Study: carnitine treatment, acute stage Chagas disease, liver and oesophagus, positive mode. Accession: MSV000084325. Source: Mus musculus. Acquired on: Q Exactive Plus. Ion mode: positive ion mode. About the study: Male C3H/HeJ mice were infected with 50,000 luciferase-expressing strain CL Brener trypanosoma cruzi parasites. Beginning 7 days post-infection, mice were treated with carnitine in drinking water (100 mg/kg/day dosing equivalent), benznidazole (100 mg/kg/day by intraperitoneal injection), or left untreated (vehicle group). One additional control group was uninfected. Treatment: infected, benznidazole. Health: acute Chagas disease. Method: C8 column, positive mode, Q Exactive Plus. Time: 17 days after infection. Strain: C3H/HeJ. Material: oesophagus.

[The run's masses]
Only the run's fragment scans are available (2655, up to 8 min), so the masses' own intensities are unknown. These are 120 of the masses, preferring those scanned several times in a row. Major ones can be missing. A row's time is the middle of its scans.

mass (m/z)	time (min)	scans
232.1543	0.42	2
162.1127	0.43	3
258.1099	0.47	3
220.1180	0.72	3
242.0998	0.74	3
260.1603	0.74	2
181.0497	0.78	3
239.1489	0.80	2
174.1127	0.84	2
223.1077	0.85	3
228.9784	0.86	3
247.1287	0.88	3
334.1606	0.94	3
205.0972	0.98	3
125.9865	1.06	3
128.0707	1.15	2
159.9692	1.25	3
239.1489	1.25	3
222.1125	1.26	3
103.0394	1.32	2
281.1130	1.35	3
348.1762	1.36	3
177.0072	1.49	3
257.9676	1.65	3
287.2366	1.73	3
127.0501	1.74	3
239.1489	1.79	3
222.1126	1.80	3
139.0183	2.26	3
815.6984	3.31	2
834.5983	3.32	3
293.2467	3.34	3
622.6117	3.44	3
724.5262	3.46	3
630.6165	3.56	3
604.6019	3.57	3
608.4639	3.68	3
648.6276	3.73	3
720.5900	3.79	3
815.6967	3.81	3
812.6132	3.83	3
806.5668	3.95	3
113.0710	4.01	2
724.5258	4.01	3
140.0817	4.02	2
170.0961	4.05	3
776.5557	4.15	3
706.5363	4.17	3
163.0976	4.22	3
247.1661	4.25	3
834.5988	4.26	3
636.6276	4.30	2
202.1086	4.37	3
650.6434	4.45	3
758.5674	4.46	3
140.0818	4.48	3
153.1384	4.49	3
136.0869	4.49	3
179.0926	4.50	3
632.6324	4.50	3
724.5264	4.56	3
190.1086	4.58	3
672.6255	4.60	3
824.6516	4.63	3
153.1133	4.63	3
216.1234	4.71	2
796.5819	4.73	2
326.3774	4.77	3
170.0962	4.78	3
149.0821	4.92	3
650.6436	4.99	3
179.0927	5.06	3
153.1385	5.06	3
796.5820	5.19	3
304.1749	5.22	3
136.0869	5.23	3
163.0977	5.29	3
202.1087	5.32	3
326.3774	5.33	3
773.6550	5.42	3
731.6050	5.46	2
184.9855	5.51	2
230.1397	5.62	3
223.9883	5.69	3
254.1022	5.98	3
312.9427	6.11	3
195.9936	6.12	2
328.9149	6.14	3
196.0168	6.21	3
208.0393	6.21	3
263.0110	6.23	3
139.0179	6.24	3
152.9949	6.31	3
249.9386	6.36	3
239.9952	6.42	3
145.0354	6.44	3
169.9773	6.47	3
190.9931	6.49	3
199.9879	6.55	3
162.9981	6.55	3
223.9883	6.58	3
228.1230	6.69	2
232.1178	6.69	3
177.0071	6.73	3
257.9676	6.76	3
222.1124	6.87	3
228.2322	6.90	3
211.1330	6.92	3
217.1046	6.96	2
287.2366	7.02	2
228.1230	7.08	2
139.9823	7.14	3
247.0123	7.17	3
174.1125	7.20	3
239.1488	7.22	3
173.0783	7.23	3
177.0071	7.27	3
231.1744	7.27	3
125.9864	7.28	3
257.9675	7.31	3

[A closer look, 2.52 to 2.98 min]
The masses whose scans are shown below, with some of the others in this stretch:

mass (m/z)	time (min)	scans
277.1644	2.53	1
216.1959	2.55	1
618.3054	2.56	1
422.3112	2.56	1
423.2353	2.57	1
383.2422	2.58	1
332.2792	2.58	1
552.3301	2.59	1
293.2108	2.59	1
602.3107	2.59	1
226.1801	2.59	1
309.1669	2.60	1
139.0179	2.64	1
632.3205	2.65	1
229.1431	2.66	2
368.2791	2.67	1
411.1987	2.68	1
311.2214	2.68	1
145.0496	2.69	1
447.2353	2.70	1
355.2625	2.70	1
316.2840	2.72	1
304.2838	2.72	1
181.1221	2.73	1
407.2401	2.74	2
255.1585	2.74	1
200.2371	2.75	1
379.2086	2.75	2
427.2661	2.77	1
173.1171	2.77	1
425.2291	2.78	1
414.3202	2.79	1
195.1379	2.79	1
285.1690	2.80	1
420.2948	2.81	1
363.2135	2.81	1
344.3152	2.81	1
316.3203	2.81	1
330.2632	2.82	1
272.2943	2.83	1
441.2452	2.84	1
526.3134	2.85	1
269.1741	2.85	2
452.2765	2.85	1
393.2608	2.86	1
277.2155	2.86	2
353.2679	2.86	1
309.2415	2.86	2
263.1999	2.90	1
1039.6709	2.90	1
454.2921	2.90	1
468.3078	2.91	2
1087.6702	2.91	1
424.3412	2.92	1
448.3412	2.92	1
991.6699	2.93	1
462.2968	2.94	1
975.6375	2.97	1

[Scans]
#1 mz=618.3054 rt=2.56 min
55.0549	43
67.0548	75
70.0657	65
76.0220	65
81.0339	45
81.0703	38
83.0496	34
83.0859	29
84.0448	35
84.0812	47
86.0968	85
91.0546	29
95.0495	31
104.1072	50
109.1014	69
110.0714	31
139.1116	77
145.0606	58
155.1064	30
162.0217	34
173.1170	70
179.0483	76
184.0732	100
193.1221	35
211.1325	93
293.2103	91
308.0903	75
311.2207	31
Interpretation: By mass alone: 145.0606 C5H9N2O3+, 109.1014 C8H13+, 86.0968 C5H12N+, 70.0657 C4H8N+, 67.0548 C5H7+. Possible markers: 70.0657 (proline immonium).

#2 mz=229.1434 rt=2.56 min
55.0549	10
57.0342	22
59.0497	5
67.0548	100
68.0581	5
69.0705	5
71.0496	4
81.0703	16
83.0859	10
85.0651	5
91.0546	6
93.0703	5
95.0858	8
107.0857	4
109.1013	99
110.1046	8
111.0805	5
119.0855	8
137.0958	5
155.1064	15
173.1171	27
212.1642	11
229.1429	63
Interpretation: Assigned product ions: 173.1171 C9H17O3+, 155.1064 C9H15O2+, 109.1013 C8H13+, 81.0703 C6H9+, 67.0548 C5H7+, 57.0342 C3H5O+. C12H21O4+; most likely C12H20O4 as [M+H]+. No structure assigned.

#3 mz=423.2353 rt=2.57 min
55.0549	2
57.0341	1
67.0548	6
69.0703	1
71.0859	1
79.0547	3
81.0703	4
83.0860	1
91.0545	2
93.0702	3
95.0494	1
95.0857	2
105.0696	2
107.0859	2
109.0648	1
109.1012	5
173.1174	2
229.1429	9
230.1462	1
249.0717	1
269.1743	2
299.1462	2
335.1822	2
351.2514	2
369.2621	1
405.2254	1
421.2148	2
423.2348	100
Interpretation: Losses from the precursor: H2O to 405.2254. Peaks explained: 229.1429 C12H21O4+, 67.0548 C5H7+. Tentative composition C21H36NaO7+.

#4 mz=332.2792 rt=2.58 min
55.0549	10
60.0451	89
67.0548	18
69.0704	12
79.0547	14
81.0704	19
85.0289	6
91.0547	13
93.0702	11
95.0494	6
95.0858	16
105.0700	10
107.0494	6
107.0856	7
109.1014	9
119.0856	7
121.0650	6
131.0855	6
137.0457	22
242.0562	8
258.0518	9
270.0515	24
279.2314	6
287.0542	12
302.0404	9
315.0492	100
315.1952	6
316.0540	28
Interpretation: Assigned ions: 81.0704 C6H9+, 67.0548 C5H7+, 60.0451 C2H6NO+. C18H38NO4+; most likely C18H37NO4 as [M+H]+. No structure assigned.

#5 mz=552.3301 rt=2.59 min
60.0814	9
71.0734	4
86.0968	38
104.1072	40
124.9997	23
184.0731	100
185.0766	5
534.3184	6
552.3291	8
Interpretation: Tentatively the lipid LPC 18:2;O2 (C26H50NO9P, [M+H]+).

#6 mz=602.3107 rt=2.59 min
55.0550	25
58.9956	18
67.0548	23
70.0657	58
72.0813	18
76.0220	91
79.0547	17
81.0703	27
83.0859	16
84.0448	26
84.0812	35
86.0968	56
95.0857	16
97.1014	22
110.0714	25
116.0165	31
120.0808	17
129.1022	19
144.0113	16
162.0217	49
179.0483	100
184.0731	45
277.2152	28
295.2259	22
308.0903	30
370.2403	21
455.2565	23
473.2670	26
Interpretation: By mass alone: 86.0968 C5H12N+, 84.0812 C5H10N+, 84.0448 C4H6NO+, 81.0703 C6H9+, 70.0657 C4H8N+. Possible markers: 84.0812 (lysine or pipecolate immonium), 84.0448 (glutamate or glutamine fragment), 70.0657 (proline immonium).

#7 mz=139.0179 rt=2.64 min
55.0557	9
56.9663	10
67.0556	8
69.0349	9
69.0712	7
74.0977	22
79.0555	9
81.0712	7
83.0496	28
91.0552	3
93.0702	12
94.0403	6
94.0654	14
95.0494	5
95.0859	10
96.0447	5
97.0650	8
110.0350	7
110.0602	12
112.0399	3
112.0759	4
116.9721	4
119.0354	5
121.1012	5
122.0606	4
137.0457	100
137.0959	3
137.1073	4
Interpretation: No confident match or formula.

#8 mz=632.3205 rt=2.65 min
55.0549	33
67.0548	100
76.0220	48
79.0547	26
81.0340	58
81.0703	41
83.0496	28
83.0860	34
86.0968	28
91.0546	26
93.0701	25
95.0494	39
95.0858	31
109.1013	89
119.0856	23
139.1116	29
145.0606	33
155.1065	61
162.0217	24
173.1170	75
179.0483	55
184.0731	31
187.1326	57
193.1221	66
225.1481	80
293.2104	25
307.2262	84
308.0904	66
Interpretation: By mass alone: 109.1013 C8H13+, 95.0494 C6H7O+, 81.0703 C6H9+, 81.0340 C5H5O+, 67.0548 C5H7+.

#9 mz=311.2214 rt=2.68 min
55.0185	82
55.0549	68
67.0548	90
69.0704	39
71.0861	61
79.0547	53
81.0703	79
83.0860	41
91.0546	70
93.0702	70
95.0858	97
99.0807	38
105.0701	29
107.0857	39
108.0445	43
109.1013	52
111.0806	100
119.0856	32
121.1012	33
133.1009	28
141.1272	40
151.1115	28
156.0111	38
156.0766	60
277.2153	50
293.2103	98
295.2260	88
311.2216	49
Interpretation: Fragments: 293.2103 C18H29O3+, 111.0806 C7H11O+. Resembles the [M+H-H2O]+ spectrum of FA 18:2;O (m/z 279.2319); the precursor differs by +O2. Ion formula C18H31O4+. Treat the relationship as a lead only.

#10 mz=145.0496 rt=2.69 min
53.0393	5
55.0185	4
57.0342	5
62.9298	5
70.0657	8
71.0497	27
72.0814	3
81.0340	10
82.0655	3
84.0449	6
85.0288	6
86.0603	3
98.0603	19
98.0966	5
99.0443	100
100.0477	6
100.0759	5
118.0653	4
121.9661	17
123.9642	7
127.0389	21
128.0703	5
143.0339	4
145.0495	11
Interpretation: Fragments: 127.0389 C6H7O3+, 99.0443 C5H7O2+, 71.0497 C4H7O+. The ion is C6H9O4+.

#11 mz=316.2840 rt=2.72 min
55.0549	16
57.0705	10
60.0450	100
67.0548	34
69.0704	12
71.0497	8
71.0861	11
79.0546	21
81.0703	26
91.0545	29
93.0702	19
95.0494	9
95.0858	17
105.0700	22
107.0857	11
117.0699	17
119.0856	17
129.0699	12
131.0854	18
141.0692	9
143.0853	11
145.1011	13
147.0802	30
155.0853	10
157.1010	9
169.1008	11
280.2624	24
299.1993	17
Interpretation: Assigned product ions: 91.0545 C7H7+, 67.0548 C5H7+, 60.0450 C2H6NO+. Tentative composition C18H38NO3+.

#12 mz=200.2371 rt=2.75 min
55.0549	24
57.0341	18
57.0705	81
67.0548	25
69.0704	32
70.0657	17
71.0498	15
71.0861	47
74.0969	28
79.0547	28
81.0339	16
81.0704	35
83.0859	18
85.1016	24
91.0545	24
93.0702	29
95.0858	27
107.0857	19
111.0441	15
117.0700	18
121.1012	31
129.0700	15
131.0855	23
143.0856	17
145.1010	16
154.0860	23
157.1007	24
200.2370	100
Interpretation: Assigned product ions: 85.1016 C6H13+, 74.0969 C4H12N+, 71.0861 C5H11+, 69.0704 C5H9+, 57.0705 C4H9+, 55.0549 C4H7+. The ion is C13H30N+.

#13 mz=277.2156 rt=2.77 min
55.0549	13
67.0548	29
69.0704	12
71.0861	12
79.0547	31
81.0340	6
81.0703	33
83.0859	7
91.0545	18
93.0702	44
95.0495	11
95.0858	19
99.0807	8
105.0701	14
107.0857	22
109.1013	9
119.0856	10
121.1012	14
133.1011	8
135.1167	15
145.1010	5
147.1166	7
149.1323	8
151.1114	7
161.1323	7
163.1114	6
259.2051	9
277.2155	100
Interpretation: Fragment formulas: 107.0857 C8H11+, 95.0858 C7H11+, 93.0702 C7H9+, 81.0703 C6H9+, 79.0547 C6H7+, 67.0548 C5H7+. The ion is C18H29O2+.

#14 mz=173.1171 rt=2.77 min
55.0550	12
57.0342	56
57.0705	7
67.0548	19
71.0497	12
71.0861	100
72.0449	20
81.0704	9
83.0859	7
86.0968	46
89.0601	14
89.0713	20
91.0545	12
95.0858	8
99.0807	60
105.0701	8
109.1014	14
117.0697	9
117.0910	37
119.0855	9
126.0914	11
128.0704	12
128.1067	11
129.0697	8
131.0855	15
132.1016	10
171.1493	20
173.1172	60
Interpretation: Losses from the precursor: CH2O2 + H2O to 109.1014. By mass alone: 99.0807 C6H11O+, 89.0601 C4H9O2+, 71.0861 C5H11+, 67.0548 C5H7+, 57.0342 C3H5O+.

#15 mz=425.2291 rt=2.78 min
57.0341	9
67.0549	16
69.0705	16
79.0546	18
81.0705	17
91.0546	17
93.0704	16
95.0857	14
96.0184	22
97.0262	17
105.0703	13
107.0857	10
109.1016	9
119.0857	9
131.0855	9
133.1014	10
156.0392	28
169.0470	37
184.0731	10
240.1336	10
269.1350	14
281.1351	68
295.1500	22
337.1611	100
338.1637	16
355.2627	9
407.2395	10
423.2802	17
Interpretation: Tentative composition C21H38KO6+. This ion alone may not settle the call.

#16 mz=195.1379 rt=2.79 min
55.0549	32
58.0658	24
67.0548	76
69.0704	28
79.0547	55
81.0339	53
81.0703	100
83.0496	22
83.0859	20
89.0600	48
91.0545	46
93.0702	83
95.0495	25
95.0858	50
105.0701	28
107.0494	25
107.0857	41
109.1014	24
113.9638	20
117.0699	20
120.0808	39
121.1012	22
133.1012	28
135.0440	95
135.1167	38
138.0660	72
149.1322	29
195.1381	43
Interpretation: Losses from the precursor: CH2O2 to 149.1322, C2H4O2 to 135.1167. By mass alone: 138.0660 C6H8N3O+, 93.0702 C7H9+, 81.0703 C6H9+, 79.0547 C6H7+, 67.0548 C5H7+.

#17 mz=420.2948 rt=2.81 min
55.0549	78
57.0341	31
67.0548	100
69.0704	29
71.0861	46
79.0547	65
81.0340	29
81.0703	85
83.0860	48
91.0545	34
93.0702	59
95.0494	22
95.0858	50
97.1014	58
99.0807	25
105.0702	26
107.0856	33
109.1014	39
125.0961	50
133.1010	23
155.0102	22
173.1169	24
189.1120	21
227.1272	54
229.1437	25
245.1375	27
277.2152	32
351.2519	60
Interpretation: Fragment formulas: 81.0703 C6H9+, 67.0548 C5H7+. Tentative composition C21H42NO7+.

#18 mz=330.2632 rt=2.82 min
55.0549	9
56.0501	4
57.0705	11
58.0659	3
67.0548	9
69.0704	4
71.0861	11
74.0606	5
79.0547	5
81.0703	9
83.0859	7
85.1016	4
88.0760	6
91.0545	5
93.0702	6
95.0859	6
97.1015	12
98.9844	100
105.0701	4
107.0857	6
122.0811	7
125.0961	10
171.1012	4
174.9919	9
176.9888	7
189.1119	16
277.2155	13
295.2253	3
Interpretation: Peaks explained: 277.2155 C18H29O2+, 189.1119 C9H17O4+, 97.1015 C7H13+, 57.0705 C4H9+. C18H36NO4+; most likely C18H32O4 as [M+NH4]+. No structure assigned. Some main peaks are unassigned, so the spectrum may be mixed.

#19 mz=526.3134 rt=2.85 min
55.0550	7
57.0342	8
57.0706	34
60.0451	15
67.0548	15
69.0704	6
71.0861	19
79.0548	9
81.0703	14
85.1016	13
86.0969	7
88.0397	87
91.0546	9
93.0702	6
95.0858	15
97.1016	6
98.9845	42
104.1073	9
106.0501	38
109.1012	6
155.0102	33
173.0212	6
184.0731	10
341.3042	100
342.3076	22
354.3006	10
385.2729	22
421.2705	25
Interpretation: Fragment formulas: 341.3042 C21H41O3+, 106.0501 C3H8NO3+, 98.9845 H4O4P+, 88.0397 C3H6NO2+. Lipid LPS 18:0 (C24H48NO9P, [M+H]+); chains and positions are not fixed.

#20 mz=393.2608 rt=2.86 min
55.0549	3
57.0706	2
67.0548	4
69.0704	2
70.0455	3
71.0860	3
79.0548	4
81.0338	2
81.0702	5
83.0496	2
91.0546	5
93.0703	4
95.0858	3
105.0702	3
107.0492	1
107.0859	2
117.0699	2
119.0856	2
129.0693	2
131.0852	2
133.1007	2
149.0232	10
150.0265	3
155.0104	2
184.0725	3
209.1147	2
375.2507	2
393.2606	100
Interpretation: Losses from the precursor: H2O to 375.2507. Peaks explained: 105.0702 C8H9+, 93.0703 C7H9+, 91.0546 C7H7+, 81.0702 C6H9+, 79.0548 C6H7+, 67.0548 C5H7+. The ion is C21H38NaO5+.

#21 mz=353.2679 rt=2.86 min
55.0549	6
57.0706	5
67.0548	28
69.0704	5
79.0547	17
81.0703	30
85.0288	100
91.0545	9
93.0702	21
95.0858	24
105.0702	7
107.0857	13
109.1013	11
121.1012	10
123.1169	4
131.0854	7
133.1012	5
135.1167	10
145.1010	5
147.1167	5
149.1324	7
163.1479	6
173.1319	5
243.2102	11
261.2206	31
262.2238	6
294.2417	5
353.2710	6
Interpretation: Assigned product ions: 261.2206 C18H29O+, 85.0288 C4H5O2+, 81.0703 C6H9+. The ion is C21H37O4+.

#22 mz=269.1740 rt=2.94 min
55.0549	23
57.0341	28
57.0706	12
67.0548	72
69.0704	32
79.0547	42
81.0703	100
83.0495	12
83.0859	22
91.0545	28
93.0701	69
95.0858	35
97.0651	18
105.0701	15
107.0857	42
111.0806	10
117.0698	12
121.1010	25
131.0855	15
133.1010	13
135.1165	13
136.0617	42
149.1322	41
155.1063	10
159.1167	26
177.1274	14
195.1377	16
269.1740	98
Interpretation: Peaks explained: 81.0703 C6H9+, 67.0548 C5H7+. The ion is C15H25O4+.

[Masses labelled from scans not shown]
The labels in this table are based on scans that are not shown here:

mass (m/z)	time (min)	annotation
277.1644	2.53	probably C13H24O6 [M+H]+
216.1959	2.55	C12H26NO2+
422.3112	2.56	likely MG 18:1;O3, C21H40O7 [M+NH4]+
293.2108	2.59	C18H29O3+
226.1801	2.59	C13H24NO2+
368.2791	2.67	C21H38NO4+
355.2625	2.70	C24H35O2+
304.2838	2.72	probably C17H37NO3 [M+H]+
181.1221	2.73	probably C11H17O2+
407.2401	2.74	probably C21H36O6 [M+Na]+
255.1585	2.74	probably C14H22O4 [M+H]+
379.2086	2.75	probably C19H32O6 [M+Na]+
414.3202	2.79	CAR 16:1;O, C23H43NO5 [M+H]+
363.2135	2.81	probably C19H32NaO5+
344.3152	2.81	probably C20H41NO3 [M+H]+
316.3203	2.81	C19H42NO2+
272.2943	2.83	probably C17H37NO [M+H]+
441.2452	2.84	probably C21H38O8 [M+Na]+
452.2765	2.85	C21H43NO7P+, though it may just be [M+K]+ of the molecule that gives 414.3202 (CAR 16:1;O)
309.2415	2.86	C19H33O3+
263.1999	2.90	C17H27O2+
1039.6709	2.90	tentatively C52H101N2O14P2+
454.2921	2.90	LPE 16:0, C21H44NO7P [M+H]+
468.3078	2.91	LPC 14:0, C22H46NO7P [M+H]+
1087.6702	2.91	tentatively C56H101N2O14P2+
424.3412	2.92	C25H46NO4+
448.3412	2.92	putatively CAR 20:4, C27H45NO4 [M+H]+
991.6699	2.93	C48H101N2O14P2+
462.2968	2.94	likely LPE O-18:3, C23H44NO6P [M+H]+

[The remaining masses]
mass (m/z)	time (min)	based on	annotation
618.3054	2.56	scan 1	not assigned
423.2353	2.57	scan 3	tentatively C21H36NaO7+
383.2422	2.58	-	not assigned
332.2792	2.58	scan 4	probably C18H37NO4 [M+H]+
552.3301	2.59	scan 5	tentatively LPC 18:2;O2, C26H50NO9P [M+H]+
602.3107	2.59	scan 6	not assigned
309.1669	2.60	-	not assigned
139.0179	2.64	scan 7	not assigned
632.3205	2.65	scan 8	not assigned
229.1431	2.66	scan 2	probably C12H20O4 [M+H]+
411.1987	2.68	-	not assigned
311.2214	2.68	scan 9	C18H31O4+
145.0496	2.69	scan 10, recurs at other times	C6H9O4+ (perhaps background, or a peak's tail)
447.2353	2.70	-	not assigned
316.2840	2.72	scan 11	tentatively C18H38NO3+
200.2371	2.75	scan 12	probably C13H30N+
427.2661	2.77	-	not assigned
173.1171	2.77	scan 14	not assigned
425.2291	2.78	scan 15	tentatively C21H38KO6+
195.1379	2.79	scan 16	not assigned
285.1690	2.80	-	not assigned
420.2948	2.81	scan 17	tentatively C21H42NO7+
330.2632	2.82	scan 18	probably C18H32O4 [M+NH4]+ (the spectrum may be mixed)
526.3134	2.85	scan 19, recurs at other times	LPS 18:0, C24H48NO9P [M+H]+ (perhaps background, or a peak's tail)
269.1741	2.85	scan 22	C15H25O4+
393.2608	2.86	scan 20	C21H38NaO5+
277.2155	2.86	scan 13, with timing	probably [M+H-2H2O]+ of the molecule that gives 330.2632 (C18H32O4)
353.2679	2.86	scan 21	C21H37O4+
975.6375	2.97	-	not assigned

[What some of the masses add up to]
- At 2.82 min, 2 masses probably come from one molecule, C18H32O4: 330.2632 [M+NH4]+ and 277.2155 [M+H-2H2O]+.